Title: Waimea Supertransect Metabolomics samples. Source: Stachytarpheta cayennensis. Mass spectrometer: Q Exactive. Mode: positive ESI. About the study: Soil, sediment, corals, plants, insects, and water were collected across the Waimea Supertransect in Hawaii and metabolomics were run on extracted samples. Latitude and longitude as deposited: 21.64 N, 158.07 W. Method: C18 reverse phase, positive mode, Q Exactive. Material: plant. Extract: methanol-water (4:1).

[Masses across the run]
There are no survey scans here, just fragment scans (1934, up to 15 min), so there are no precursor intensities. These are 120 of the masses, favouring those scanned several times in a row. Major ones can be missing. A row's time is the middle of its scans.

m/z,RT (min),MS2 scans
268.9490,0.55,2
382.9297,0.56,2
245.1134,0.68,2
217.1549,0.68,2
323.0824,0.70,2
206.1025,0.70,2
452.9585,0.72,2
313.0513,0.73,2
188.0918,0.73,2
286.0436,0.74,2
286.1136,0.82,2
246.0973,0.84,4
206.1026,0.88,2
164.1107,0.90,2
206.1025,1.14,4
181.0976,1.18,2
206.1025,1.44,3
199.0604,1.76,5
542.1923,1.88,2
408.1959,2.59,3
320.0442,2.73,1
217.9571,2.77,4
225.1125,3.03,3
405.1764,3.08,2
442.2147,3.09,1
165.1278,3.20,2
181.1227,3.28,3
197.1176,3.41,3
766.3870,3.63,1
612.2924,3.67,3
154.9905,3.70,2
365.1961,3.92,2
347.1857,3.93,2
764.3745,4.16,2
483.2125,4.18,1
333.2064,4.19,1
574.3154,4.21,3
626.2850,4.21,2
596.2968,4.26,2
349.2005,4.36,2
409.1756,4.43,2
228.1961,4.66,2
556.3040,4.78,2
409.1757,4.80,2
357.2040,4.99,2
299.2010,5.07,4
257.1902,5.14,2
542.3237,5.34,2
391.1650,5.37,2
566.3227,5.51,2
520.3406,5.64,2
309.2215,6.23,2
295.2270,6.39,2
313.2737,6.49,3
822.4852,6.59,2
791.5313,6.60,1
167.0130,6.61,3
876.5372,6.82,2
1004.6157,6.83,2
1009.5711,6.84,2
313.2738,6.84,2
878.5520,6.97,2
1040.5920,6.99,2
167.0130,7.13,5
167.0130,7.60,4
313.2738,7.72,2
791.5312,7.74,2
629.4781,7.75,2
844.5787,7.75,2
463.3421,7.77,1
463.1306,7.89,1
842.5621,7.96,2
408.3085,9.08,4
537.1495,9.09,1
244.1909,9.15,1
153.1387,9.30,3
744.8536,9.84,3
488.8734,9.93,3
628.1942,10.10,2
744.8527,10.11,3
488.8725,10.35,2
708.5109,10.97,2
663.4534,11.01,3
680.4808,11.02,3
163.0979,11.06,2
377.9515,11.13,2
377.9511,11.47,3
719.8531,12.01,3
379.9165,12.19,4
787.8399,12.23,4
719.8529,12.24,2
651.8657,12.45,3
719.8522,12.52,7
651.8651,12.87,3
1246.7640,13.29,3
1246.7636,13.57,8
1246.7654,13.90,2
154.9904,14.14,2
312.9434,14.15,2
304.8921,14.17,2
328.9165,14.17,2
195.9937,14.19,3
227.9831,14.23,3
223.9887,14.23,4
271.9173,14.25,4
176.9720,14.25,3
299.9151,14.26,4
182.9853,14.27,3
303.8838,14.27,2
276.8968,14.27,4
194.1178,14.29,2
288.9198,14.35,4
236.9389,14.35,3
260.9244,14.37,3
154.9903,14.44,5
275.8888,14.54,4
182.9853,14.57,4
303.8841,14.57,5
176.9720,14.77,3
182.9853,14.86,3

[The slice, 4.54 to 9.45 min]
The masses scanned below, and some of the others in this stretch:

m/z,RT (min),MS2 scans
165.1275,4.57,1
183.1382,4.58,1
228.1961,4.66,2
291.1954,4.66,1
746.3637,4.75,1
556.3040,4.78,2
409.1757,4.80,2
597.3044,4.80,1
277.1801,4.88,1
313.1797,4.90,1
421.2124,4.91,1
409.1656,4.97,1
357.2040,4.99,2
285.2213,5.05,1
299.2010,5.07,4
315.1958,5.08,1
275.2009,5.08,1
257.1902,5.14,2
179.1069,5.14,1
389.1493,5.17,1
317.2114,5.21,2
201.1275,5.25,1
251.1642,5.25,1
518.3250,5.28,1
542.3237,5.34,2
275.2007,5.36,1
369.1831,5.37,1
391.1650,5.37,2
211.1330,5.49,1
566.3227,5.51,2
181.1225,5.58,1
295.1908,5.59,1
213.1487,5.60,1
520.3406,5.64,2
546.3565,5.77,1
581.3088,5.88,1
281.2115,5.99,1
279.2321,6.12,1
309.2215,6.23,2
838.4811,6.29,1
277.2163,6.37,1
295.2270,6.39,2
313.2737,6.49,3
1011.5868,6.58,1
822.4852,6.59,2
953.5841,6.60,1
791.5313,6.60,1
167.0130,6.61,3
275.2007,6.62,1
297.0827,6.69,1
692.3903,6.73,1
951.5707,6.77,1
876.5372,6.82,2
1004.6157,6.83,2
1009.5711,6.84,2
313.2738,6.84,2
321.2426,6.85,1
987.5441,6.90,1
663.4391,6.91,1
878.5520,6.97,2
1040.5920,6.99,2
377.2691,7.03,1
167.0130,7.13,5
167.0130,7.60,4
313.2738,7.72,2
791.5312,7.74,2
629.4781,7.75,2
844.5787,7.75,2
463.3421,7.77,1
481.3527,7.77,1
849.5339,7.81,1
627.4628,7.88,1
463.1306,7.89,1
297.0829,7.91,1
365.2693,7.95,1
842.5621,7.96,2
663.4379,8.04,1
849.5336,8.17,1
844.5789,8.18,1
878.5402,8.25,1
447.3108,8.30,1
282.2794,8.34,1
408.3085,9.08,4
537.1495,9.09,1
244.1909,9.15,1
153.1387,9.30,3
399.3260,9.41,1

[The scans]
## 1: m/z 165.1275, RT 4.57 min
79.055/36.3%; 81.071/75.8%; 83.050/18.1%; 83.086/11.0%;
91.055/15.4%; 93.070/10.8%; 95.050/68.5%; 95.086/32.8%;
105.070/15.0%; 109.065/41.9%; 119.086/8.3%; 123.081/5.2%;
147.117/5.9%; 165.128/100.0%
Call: The ion is C11H17O+. Confidence 1.00.
Fragment ions: 165.128: C11H17O+ (precursor); 147.117: C11H15+; 123.081: C8H11O+; 119.086: C9H11+; 109.065: C7H9O+; 105.070: C8H9+; 95.086: C7H11+; 95.050: C6H7O+; 93.070: C7H9+; 91.055: C7H7+; 83.086: C6H11+; 83.050: C5H7O+; 81.071: C6H9+; 79.055: C6H7+

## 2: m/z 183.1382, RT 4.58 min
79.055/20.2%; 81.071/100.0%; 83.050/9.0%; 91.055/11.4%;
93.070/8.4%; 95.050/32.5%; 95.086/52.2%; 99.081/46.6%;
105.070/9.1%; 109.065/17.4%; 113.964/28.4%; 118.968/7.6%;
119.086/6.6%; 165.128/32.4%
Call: The ion is C11H19O2+. Confidence 1.00.
Fragment ions: 165.128: C11H17O+; 119.086: C9H11+; 109.065: C7H9O+; 105.070: C8H9+; 99.081: C6H11O+; 95.086: C7H11+; 95.050: C6H7O+; 93.070: C7H9+; 91.055: C7H7+; 83.050: C5H7O+; 81.071: C6H9+; 79.055: C6H7+

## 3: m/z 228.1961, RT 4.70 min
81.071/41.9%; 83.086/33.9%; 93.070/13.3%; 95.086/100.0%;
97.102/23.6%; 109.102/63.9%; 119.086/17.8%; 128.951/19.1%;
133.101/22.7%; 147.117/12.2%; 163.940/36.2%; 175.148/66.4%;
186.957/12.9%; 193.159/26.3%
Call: The ion is C13H26NO2+. Confidence 1.00. Likely class: Fatty Acyls.
Fragment ions: 193.159: C13H21O+; 175.148: C13H19+; 147.117: C11H15+; 133.101: C10H13+; 119.086: C9H11+; 109.102: C8H13+; 97.102: C7H13+; 95.086: C7H11+; 93.070: C7H9+; 83.086: C6H11+; 81.071: C6H9+

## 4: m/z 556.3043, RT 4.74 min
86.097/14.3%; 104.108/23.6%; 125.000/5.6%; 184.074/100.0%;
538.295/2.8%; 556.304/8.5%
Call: The ion is C28H47NO8P+. Confidence 0.99.
Fragment ions: 556.304: C28H47NO8P+ (precursor); 184.074: C5H15NO4P+; 125.000: C2H6O4P+; 104.108: C5H14NO+; 86.097: C5H12N+

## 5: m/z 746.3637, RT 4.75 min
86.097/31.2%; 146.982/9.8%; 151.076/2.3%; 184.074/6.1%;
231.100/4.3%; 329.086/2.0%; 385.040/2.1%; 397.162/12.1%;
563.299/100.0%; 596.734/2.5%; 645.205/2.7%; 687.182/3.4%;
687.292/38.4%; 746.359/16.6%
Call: Precursor loses C3H9N to 687.292. By mass alone: 86.097 C5H12N+. Tentative formulas, best first: C37H58NNaO11P+ 0.10. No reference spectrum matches.

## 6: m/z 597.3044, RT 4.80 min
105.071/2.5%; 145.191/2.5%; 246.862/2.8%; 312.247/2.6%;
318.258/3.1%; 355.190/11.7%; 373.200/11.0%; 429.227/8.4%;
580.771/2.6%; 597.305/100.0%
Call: Best ion formula, uncertain: C32H46NaO9+. Confidence 0.72.
Fragment ions: 597.305: C32H46NaO9+ (precursor); 373.200: C20H30NaO5+; 355.190: C20H28NaO4+; 105.071: C8H9+

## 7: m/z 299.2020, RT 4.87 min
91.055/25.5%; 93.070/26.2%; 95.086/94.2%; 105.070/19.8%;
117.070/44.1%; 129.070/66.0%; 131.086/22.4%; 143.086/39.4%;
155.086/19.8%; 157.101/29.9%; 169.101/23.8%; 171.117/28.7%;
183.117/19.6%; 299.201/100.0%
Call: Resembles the [M+H-H2O]+ spectrum of FA 20:5;O (m/z 301.2162); the precursor differs by -H2. Ion formula C20H27O2+. The formula is firmer than the structure.
Fragment ions: 299.201: C20H27O2+ (precursor); 183.117: C14H15+; 171.117: C13H15+; 169.101: C13H13+; 157.101: C12H13+; 155.086: C12H11+; 143.086: C11H11+; 131.086: C10H11+; 129.070: C10H9+; 117.070: C9H9+; 105.070: C8H9+; 95.086: C7H11+; 93.070: C7H9+; 91.055: C7H7+

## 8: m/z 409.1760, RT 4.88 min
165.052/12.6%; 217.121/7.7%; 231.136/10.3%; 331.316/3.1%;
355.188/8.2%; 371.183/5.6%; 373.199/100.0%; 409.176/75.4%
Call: Likely formula C20H31ClO5 ([M+Na]+, ion C20H31ClNaO5+). Confidence 0.99.
Fragment ions: 409.176: C20H31ClNaO5+ (precursor); 373.199: C20H30NaO5+; 231.136: C13H20NaO2+; 217.121: C12H18NaO2+; 165.052: C7H10NaO3+

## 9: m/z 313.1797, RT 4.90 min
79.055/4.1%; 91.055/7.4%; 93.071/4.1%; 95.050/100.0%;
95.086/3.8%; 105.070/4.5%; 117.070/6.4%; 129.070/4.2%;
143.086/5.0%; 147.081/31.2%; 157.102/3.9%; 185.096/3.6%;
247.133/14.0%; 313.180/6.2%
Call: The ion is C20H25O3+. Confidence 1.00.
Fragment ions: 313.180: C20H25O3+ (precursor); 247.133: C15H19O3+; 147.081: C10H11O+; 143.086: C11H11+; 129.070: C10H9+; 117.070: C9H9+; 105.070: C8H9+; 95.050: C6H7O+; 93.071: C7H9+; 91.055: C7H7+; 79.055: C6H7+

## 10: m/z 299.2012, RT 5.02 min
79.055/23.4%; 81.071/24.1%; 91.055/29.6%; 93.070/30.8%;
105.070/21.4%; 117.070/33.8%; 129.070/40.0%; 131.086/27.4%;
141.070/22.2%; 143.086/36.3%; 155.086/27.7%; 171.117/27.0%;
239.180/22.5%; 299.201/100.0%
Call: The ion is C20H27O2+. Confidence 1.00.
Fragment ions: 299.201: C20H27O2+ (precursor); 239.180: C18H23+; 171.117: C13H15+; 155.086: C12H11+; 143.086: C11H11+; 141.070: C11H9+; 131.086: C10H11+; 129.070: C10H9+; 117.070: C9H9+; 105.070: C8H9+; 93.070: C7H9+; 91.055: C7H7+; 81.071: C6H9+; 79.055: C6H7+

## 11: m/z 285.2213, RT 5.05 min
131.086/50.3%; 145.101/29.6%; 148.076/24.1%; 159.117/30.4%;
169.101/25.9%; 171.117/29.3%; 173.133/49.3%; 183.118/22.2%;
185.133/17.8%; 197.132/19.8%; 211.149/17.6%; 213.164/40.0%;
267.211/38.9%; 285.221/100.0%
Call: The ion is C20H29O+. Confidence 1.00.
Fragment ions: 285.221: C20H29O+ (precursor); 267.211: C20H27+; 213.164: C16H21+; 211.149: C16H19+; 185.133: C14H17+; 183.118: C14H15+; 173.133: C13H17+; 171.117: C13H15+; 169.101: C13H13+; 159.117: C12H15+; 145.101: C11H13+; 131.086: C10H11+

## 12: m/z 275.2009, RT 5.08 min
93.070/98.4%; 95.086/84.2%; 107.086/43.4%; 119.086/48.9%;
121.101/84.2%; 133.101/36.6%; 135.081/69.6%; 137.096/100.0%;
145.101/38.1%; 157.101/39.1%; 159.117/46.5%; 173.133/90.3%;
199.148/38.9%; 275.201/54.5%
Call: The ion is C18H27O2+. Confidence 1.00.
Fragment ions: 275.201: C18H27O2+ (precursor); 199.148: C15H19+; 173.133: C13H17+; 159.117: C12H15+; 157.101: C12H13+; 145.101: C11H13+; 137.096: C9H13O+; 135.081: C9H11O+; 133.101: C10H13+; 121.101: C9H13+; 119.086: C9H11+; 107.086: C8H11+; 95.086: C7H11+; 93.070: C7H9+

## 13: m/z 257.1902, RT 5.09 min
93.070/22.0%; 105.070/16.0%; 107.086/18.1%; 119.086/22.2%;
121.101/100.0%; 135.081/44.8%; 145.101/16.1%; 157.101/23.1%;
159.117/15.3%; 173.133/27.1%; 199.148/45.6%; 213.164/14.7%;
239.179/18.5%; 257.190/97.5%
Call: The ion is C18H25O+. Confidence 1.00.
Fragment ions: 257.190: C18H25O+ (precursor); 239.179: C18H23+; 213.164: C16H21+; 199.148: C15H19+; 173.133: C13H17+; 159.117: C12H15+; 157.101: C12H13+; 145.101: C11H13+; 135.081: C9H11O+; 121.101: C9H13+; 119.086: C9H11+; 107.086: C8H11+; 105.070: C8H9+; 93.070: C7H9+

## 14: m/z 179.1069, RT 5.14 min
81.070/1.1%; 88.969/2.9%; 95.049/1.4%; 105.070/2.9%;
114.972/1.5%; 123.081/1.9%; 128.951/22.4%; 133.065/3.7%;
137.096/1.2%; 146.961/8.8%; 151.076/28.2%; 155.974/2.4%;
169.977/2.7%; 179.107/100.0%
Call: Likely formula C11H14O2 ([M+H]+, ion C11H15O2+). Confidence 0.94.
Fragment ions: 179.107: C11H15O2+ (precursor); 151.076: C9H11O2+; 137.096: C9H13O+; 133.065: C9H9O+; 123.081: C8H11O+; 105.070: C8H9+; 95.049: C6H7O+; 81.070: C6H9+

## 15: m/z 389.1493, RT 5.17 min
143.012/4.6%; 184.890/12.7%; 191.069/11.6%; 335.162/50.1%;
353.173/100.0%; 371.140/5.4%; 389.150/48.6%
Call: Precursor loses HCl to 353.173. No formula scored well. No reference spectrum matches.

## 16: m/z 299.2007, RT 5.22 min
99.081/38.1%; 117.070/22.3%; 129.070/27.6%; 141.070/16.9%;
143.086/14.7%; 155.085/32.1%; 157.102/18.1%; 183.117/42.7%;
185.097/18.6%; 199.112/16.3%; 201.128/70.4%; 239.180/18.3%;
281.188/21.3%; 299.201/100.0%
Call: The ion is C20H27O2+. Confidence 1.00.
Fragment ions: 299.201: C20H27O2+ (precursor); 239.180: C18H23+; 201.128: C14H17O+; 199.112: C14H15O+; 185.097: C13H13O+; 183.117: C14H15+; 157.102: C12H13+; 155.085: C12H11+; 143.086: C11H11+; 141.070: C11H9+; 129.070: C10H9+; 117.070: C9H9+; 99.081: C6H11O+

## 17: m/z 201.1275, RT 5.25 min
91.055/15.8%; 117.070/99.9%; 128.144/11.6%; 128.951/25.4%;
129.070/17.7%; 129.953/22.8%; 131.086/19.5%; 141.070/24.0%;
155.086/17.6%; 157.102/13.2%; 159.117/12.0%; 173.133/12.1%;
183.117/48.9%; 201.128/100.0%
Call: The ion is C14H17O+. Confidence 1.00.
Fragment ions: 201.128: C14H17O+ (precursor); 183.117: C14H15+; 173.133: C13H17+; 159.117: C12H15+; 157.102: C12H13+; 155.086: C12H11+; 141.070: C11H9+; 131.086: C10H11+; 129.070: C10H9+; 117.070: C9H9+; 91.055: C7H7+

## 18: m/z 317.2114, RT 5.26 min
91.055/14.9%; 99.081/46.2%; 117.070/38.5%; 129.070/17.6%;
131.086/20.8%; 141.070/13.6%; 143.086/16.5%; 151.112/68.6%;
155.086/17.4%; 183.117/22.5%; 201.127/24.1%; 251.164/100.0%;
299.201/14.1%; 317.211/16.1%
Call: The ion is C20H29O3+. Confidence 1.00.
Fragment ions: 317.211: C20H29O3+ (precursor); 299.201: C20H27O2+; 251.164: C15H23O3+; 201.127: C14H17O+; 183.117: C14H15+; 155.086: C12H11+; 151.112: C10H15O+; 143.086: C11H11+; 141.070: C11H9+; 131.086: C10H11+; 129.070: C10H9+; 117.070: C9H9+; 99.081: C6H11O+; 91.055: C7H7+

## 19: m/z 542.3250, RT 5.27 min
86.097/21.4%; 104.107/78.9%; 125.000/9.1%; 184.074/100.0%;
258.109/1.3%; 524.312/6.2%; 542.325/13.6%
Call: Fragments are those of a lysophosphatidylcholine. Mass fits LPC 20:5, C28H48NO7P, as [M+H]+. The chain is known only by its carbons and double bonds.
Fragment ions: 542.325: C28H49NO7P+ (precursor); 184.074: C5H15NO4P+; 125.000: C2H6O4P+; 104.107: C5H14NO+; 86.097: C5H12N+

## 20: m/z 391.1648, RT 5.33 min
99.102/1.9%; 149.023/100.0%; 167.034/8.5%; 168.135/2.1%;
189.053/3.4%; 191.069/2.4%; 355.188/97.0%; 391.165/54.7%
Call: Likely formula C20H29ClO4 ([M+Na]+, ion C20H29ClNaO4+). Confidence 0.98.
Fragment ions: 391.165: C20H29ClNaO4+ (precursor); 355.188: C20H28NaO4+; 167.034: C8H7O4+; 149.023: C8H5O3+

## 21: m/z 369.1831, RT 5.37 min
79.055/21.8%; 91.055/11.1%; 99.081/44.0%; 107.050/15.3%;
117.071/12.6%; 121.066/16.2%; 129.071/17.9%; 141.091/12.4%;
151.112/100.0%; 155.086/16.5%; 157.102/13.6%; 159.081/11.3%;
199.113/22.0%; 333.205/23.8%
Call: Elutes with scan 20, and together they fit one molecule, C20H29ClO4, as [M+Na]+ there and [M+H]+ here. That would make the ion C20H30ClO4+.
Fragment ions: 199.113: C14H15O+; 159.081: C11H11O+; 157.102: C12H13+; 155.086: C12H11+; 151.112: C10H15O+; 141.091: C8H13O2+; 129.071: C10H9+; 121.066: C8H9O+; 117.071: C9H9+; 107.050: C7H7O+; 99.081: C6H11O+; 91.055: C7H7+; 79.055: C6H7+

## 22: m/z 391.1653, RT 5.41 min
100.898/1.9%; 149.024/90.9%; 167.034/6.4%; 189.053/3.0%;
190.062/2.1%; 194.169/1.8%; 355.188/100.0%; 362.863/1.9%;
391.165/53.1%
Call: Likely formula C20H29ClO4 ([M+Na]+, ion C20H29ClNaO4+). Confidence 0.98.
Fragment ions: 391.165: C20H29ClNaO4+ (precursor); 355.188: C20H28NaO4+; 167.034: C8H7O4+; 149.024: C8H5O3+

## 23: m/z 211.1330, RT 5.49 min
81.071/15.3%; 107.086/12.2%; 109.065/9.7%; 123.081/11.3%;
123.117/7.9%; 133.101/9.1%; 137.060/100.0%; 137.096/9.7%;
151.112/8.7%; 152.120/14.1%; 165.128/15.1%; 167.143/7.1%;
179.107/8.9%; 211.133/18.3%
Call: Likely formula C12H18O3 ([M+H]+, ion C12H19O3+). Confidence 0.97.
Fragment ions: 211.133: C12H19O3+ (precursor); 179.107: C11H15O2+; 167.143: C11H19O+; 165.128: C11H17O+; 151.112: C10H15O+; 137.096: C9H13O+; 137.060: C8H9O2+; 133.101: C10H13+; 123.117: C9H15+; 123.081: C8H11O+; 109.065: C7H9O+; 107.086: C8H11+; 81.071: C6H9+
Structure candidates for C12H18O3 [M+H]+, most likely first: 7% Vanillyl butyl ether, CCCCOCc1ccc(O)c(OC)c1; 3% methyl 2-butyl-4,5-dimethylfuran-3-carboxylate, CCCCc1oc(C)c(C)c1C(=O)OC; 90% other

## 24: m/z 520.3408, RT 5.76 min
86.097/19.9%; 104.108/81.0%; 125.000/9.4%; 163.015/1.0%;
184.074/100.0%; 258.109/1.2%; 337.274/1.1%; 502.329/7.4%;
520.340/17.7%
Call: Level 3: LPC 18:2 | C26H50NO7P | [M+H]+.
Fragment ions: 520.340: C26H51NO7P+ (precursor); 502.329: C26H49NO6P+; 184.074: C5H15NO4P+; 125.000: C2H6O4P+; 104.108: C5H14NO+; 86.097: C5H12N+

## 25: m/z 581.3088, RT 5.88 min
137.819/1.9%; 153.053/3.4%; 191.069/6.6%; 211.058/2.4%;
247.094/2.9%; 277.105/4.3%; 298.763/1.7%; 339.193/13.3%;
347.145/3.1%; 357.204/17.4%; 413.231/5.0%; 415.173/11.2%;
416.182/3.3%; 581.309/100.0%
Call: Likely formula C32H46O8 ([M+Na]+, ion C32H46NaO8+). Confidence 0.95.
Fragment ions: 581.309: C32H46NaO8+ (precursor); 416.182: C21H29NaO7+•; 415.173: C21H28NaO7+; 413.231: C23H34NaO5+; 357.204: C20H30NaO4+; 277.105: C13H18NaO5+; 211.058: C8H12NaO5+; 191.069: C9H12NaO3+; 153.053: C6H10NaO3+

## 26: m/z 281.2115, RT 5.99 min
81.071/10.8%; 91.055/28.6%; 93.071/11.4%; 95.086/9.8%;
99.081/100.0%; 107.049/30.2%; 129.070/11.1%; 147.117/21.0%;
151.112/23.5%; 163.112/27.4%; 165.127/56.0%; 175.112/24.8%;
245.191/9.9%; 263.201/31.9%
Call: The ion is C17H29O3+. Confidence 1.00.
Fragment ions: 263.201: C17H27O2+; 245.191: C17H25O+; 165.127: C11H17O+; 163.112: C11H15O+; 151.112: C10H15O+; 147.117: C11H15+; 129.070: C10H9+; 107.049: C7H7O+; 99.081: C6H11O+; 95.086: C7H11+; 93.071: C7H9+; 91.055: C7H7+; 81.071: C6H9+

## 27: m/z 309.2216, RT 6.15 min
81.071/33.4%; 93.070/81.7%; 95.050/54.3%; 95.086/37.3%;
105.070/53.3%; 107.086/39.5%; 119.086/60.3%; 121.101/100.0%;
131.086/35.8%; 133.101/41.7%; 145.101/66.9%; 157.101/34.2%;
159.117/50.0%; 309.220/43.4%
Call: The ion is C22H29O+. Confidence 0.97.
Fragment ions: 309.220: C22H29O+ (precursor); 159.117: C12H15+; 157.101: C12H13+; 145.101: C11H13+; 133.101: C10H13+; 131.086: C10H11+; 121.101: C9H13+; 119.086: C9H11+; 107.086: C8H11+; 105.070: C8H9+; 95.086: C7H11+; 95.050: C6H7O+; 93.070: C7H9+; 81.071: C6H9+

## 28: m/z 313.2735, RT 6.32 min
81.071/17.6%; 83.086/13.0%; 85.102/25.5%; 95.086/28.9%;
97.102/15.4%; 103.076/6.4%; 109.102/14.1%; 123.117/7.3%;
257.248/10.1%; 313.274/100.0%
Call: The ion is C19H37O3+. Confidence 1.00.
Fragment ions: 313.274: C19H37O3+ (precursor); 257.248: C16H33O2+; 123.117: C9H15+; 109.102: C8H13+; 103.076: C5H11O2+; 97.102: C7H13+; 95.086: C7H11+; 85.102: C6H13+; 83.086: C6H11+; 81.071: C6H9+

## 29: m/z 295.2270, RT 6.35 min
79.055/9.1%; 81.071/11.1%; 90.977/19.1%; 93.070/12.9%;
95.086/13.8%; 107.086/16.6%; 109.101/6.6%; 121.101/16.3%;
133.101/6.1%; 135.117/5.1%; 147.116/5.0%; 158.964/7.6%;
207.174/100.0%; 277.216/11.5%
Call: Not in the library, but it fragments like 3,7,11,15-tetramethylhexadeca-1,6,10,14-tetraene-3,5,9-triol (C=CC(C)(O)CC(O)C=C(C)CC(O)C=C(C)CCC=C(C)C) offset by -28.0313 = -C2H4. Ion C18H31O3+, neutral C18H30O3. The scaffold is a hypothesis.
Fragment ions: 277.216: C18H29O2+; 207.174: C14H23O+; 147.116: C11H15+; 135.117: C10H15+; 133.101: C10H13+; 121.101: C9H13+; 109.101: C8H13+; 107.086: C8H11+; 95.086: C7H11+; 93.070: C7H9+; 81.071: C6H9+; 79.055: C6H7+

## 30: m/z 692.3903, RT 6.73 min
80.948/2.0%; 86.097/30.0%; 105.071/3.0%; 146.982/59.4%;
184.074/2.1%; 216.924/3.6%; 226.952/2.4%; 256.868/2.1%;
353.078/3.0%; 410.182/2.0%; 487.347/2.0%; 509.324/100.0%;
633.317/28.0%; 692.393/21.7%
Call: By mass alone: 86.097 C5H12N+. Tentative formulas, best first: C35H60NNaO9P+ 0.44. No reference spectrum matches.

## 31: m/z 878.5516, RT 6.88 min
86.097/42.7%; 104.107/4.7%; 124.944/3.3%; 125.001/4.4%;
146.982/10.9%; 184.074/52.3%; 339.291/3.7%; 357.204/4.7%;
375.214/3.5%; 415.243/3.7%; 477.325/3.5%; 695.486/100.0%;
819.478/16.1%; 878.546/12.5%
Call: Likely formula C46H82NO11P ([M+Na]+, ion C46H82NNaO11P+). Confidence 0.95.
Fragment ions: 878.546: C46H82NNaO11P+ (precursor); 146.982: C2H5NaO4P+; 104.107: C5H14NO+; 86.097: C5H12N+

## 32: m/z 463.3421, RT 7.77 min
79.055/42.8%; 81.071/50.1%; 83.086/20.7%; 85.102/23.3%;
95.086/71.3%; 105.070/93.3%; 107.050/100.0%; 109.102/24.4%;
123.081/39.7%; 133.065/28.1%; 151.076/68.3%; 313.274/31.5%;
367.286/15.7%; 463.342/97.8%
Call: The ion is C28H47O5+. Confidence 0.92.
Fragment ions: 463.342: C28H47O5+ (precursor); 367.286: C22H39O4+; 151.076: C9H11O2+; 133.065: C9H9O+; 123.081: C8H11O+; 109.102: C8H13+; 107.050: C7H7O+; 105.070: C8H9+; 95.086: C7H11+; 85.102: C6H13+; 83.086: C6H11+; 81.071: C6H9+; 79.055: C6H7+

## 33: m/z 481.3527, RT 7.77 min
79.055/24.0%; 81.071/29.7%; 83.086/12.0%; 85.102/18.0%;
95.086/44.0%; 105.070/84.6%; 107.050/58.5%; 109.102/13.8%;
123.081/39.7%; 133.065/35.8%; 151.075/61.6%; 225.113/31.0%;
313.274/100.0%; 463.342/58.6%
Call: Best ion formula, uncertain: C28H49O6+. Confidence 0.86.
Fragment ions: 463.342: C28H47O5+; 313.274: C19H37O3+; 225.113: C12H17O4+; 151.075: C9H11O2+; 133.065: C9H9O+; 123.081: C8H11O+; 109.102: C8H13+; 107.050: C7H7O+; 105.070: C8H9+; 95.086: C7H11+; 85.102: C6H13+; 83.086: C6H11+; 81.071: C6H9+; 79.055: C6H7+

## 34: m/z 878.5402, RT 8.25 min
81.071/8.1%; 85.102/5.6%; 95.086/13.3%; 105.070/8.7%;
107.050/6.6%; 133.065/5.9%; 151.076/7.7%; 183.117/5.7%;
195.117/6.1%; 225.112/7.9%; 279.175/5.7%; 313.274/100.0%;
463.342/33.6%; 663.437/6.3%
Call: By mass alone: 151.076 C9H11O2+, 107.050 C7H7O+, 105.070 C8H9+, 95.086 C7H11+, 81.071 C6H9+. No formula scored well. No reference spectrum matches.

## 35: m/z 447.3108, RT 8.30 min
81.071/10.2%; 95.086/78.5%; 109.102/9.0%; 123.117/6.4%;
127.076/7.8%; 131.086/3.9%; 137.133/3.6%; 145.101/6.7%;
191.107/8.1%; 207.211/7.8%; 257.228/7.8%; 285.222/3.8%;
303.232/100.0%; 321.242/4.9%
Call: The ion is C27H43O5+. Confidence 0.96.
Fragment ions: 303.232: C20H31O2+; 257.228: C19H29+; 207.211: C15H27+; 191.107: C12H15O2+; 145.101: C11H13+; 127.076: C7H11O2+; 123.117: C9H15+; 109.102: C8H13+; 95.086: C7H11+; 81.071: C6H9+

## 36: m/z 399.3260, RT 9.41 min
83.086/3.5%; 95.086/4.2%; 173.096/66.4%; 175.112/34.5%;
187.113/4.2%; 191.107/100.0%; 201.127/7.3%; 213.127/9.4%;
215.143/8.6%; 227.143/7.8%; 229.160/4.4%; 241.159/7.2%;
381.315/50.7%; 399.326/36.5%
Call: Likely formula C27H42O2 ([M+H]+, ion C27H43O2+). Confidence 0.91.
Fragment ions: 399.326: C27H43O2+ (precursor); 241.159: C17H21O+; 229.160: C16H21O+; 227.143: C16H19O+; 215.143: C15H19O+; 213.127: C15H17O+; 201.127: C14H17O+; 191.107: C12H15O2+; 187.113: C13H15O+; 175.112: C12H15O+; 173.096: C12H13O+; 95.086: C7H11+
Structure candidates for C27H42O2 [M+H]+, most likely first: 44% CC(C)CCCC(C)C1CCC2C3=C(CCC21C)C1(C)CCC(O)CC1=CC3=O; 6% CC1=C(C=CC2=CCCC3(C)C2CCC3C(C)CCCC(C)C)CC(O)CC1=O; 50% other

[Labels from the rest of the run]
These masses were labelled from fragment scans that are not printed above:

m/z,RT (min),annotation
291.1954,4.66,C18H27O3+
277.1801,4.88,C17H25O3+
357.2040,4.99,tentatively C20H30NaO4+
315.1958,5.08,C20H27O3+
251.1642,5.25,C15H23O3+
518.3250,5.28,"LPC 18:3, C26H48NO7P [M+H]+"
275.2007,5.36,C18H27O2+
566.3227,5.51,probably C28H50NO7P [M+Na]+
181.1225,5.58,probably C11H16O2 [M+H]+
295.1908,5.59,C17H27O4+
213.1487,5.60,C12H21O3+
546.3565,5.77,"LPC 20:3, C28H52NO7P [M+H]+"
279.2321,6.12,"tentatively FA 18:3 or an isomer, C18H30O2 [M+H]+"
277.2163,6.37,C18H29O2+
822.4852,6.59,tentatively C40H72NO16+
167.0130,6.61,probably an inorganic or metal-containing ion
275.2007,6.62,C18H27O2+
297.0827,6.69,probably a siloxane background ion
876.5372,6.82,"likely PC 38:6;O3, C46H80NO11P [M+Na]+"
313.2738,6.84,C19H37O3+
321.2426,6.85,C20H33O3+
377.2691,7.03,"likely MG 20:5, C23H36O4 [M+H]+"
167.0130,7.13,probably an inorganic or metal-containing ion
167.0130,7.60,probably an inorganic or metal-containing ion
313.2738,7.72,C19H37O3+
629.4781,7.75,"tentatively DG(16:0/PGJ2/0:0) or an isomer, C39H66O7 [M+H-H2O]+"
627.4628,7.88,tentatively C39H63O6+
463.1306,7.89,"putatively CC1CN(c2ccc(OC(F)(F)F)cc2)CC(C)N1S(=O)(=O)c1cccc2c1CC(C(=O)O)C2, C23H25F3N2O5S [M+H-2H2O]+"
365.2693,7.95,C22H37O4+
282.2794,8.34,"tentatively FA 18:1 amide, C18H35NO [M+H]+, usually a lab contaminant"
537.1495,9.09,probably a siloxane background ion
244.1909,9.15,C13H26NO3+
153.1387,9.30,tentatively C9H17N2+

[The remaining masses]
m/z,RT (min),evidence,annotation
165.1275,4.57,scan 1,C11H17O+
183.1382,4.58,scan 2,C11H19O2+
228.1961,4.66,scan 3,C13H26NO2+
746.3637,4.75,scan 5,unknown
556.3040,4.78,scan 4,C28H47NO8P+
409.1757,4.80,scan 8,probably C20H31ClO5 [M+Na]+
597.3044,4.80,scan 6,tentatively C32H46NaO9+
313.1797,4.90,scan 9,C20H25O3+
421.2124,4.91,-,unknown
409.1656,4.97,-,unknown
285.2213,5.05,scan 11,C20H29O+
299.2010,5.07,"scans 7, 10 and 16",C20H27O2+
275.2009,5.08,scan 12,C18H27O2+
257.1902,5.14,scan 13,C18H25O+
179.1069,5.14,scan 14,probably C11H14O2 [M+H]+
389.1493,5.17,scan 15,unknown
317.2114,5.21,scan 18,C20H29O3+
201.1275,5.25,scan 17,C14H17O+
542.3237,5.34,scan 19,"LPC 20:5, C28H48NO7P [M+H]+"
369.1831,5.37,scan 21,probably C20H29ClO4 [M+H]+
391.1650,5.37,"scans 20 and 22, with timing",probably [M+Na]+ of the molecule that gives 369.1831 (C20H29ClO4)
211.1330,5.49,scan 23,probably C12H18O3 [M+H]+
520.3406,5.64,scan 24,"LPC 18:2, C26H50NO7P [M+H]+"
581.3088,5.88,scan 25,probably C32H46O8 [M+Na]+
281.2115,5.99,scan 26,C17H29O3+
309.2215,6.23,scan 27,C22H29O+
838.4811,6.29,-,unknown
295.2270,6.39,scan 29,C18H31O3+
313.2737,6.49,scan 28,C19H37O3+
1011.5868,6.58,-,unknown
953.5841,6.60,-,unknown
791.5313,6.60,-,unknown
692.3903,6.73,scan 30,unknown
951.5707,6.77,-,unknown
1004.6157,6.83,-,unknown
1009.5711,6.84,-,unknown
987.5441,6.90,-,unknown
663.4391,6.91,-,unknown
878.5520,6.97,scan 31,probably C46H82NO11P [M+Na]+
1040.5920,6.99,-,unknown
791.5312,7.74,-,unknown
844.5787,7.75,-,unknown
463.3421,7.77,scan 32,C28H47O5+
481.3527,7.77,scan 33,tentatively C28H49O6+
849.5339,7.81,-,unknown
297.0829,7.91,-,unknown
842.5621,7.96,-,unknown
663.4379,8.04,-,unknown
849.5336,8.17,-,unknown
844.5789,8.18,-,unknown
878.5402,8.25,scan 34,unknown
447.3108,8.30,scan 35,C27H43O5+
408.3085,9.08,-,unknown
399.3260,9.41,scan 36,probably C27H42O2 [M+H]+

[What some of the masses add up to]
- At 5.37 min, 2 masses probably come from one molecule, C20H29ClO4: 369.1831 [M+H]+ and 391.1650 [M+Na]+.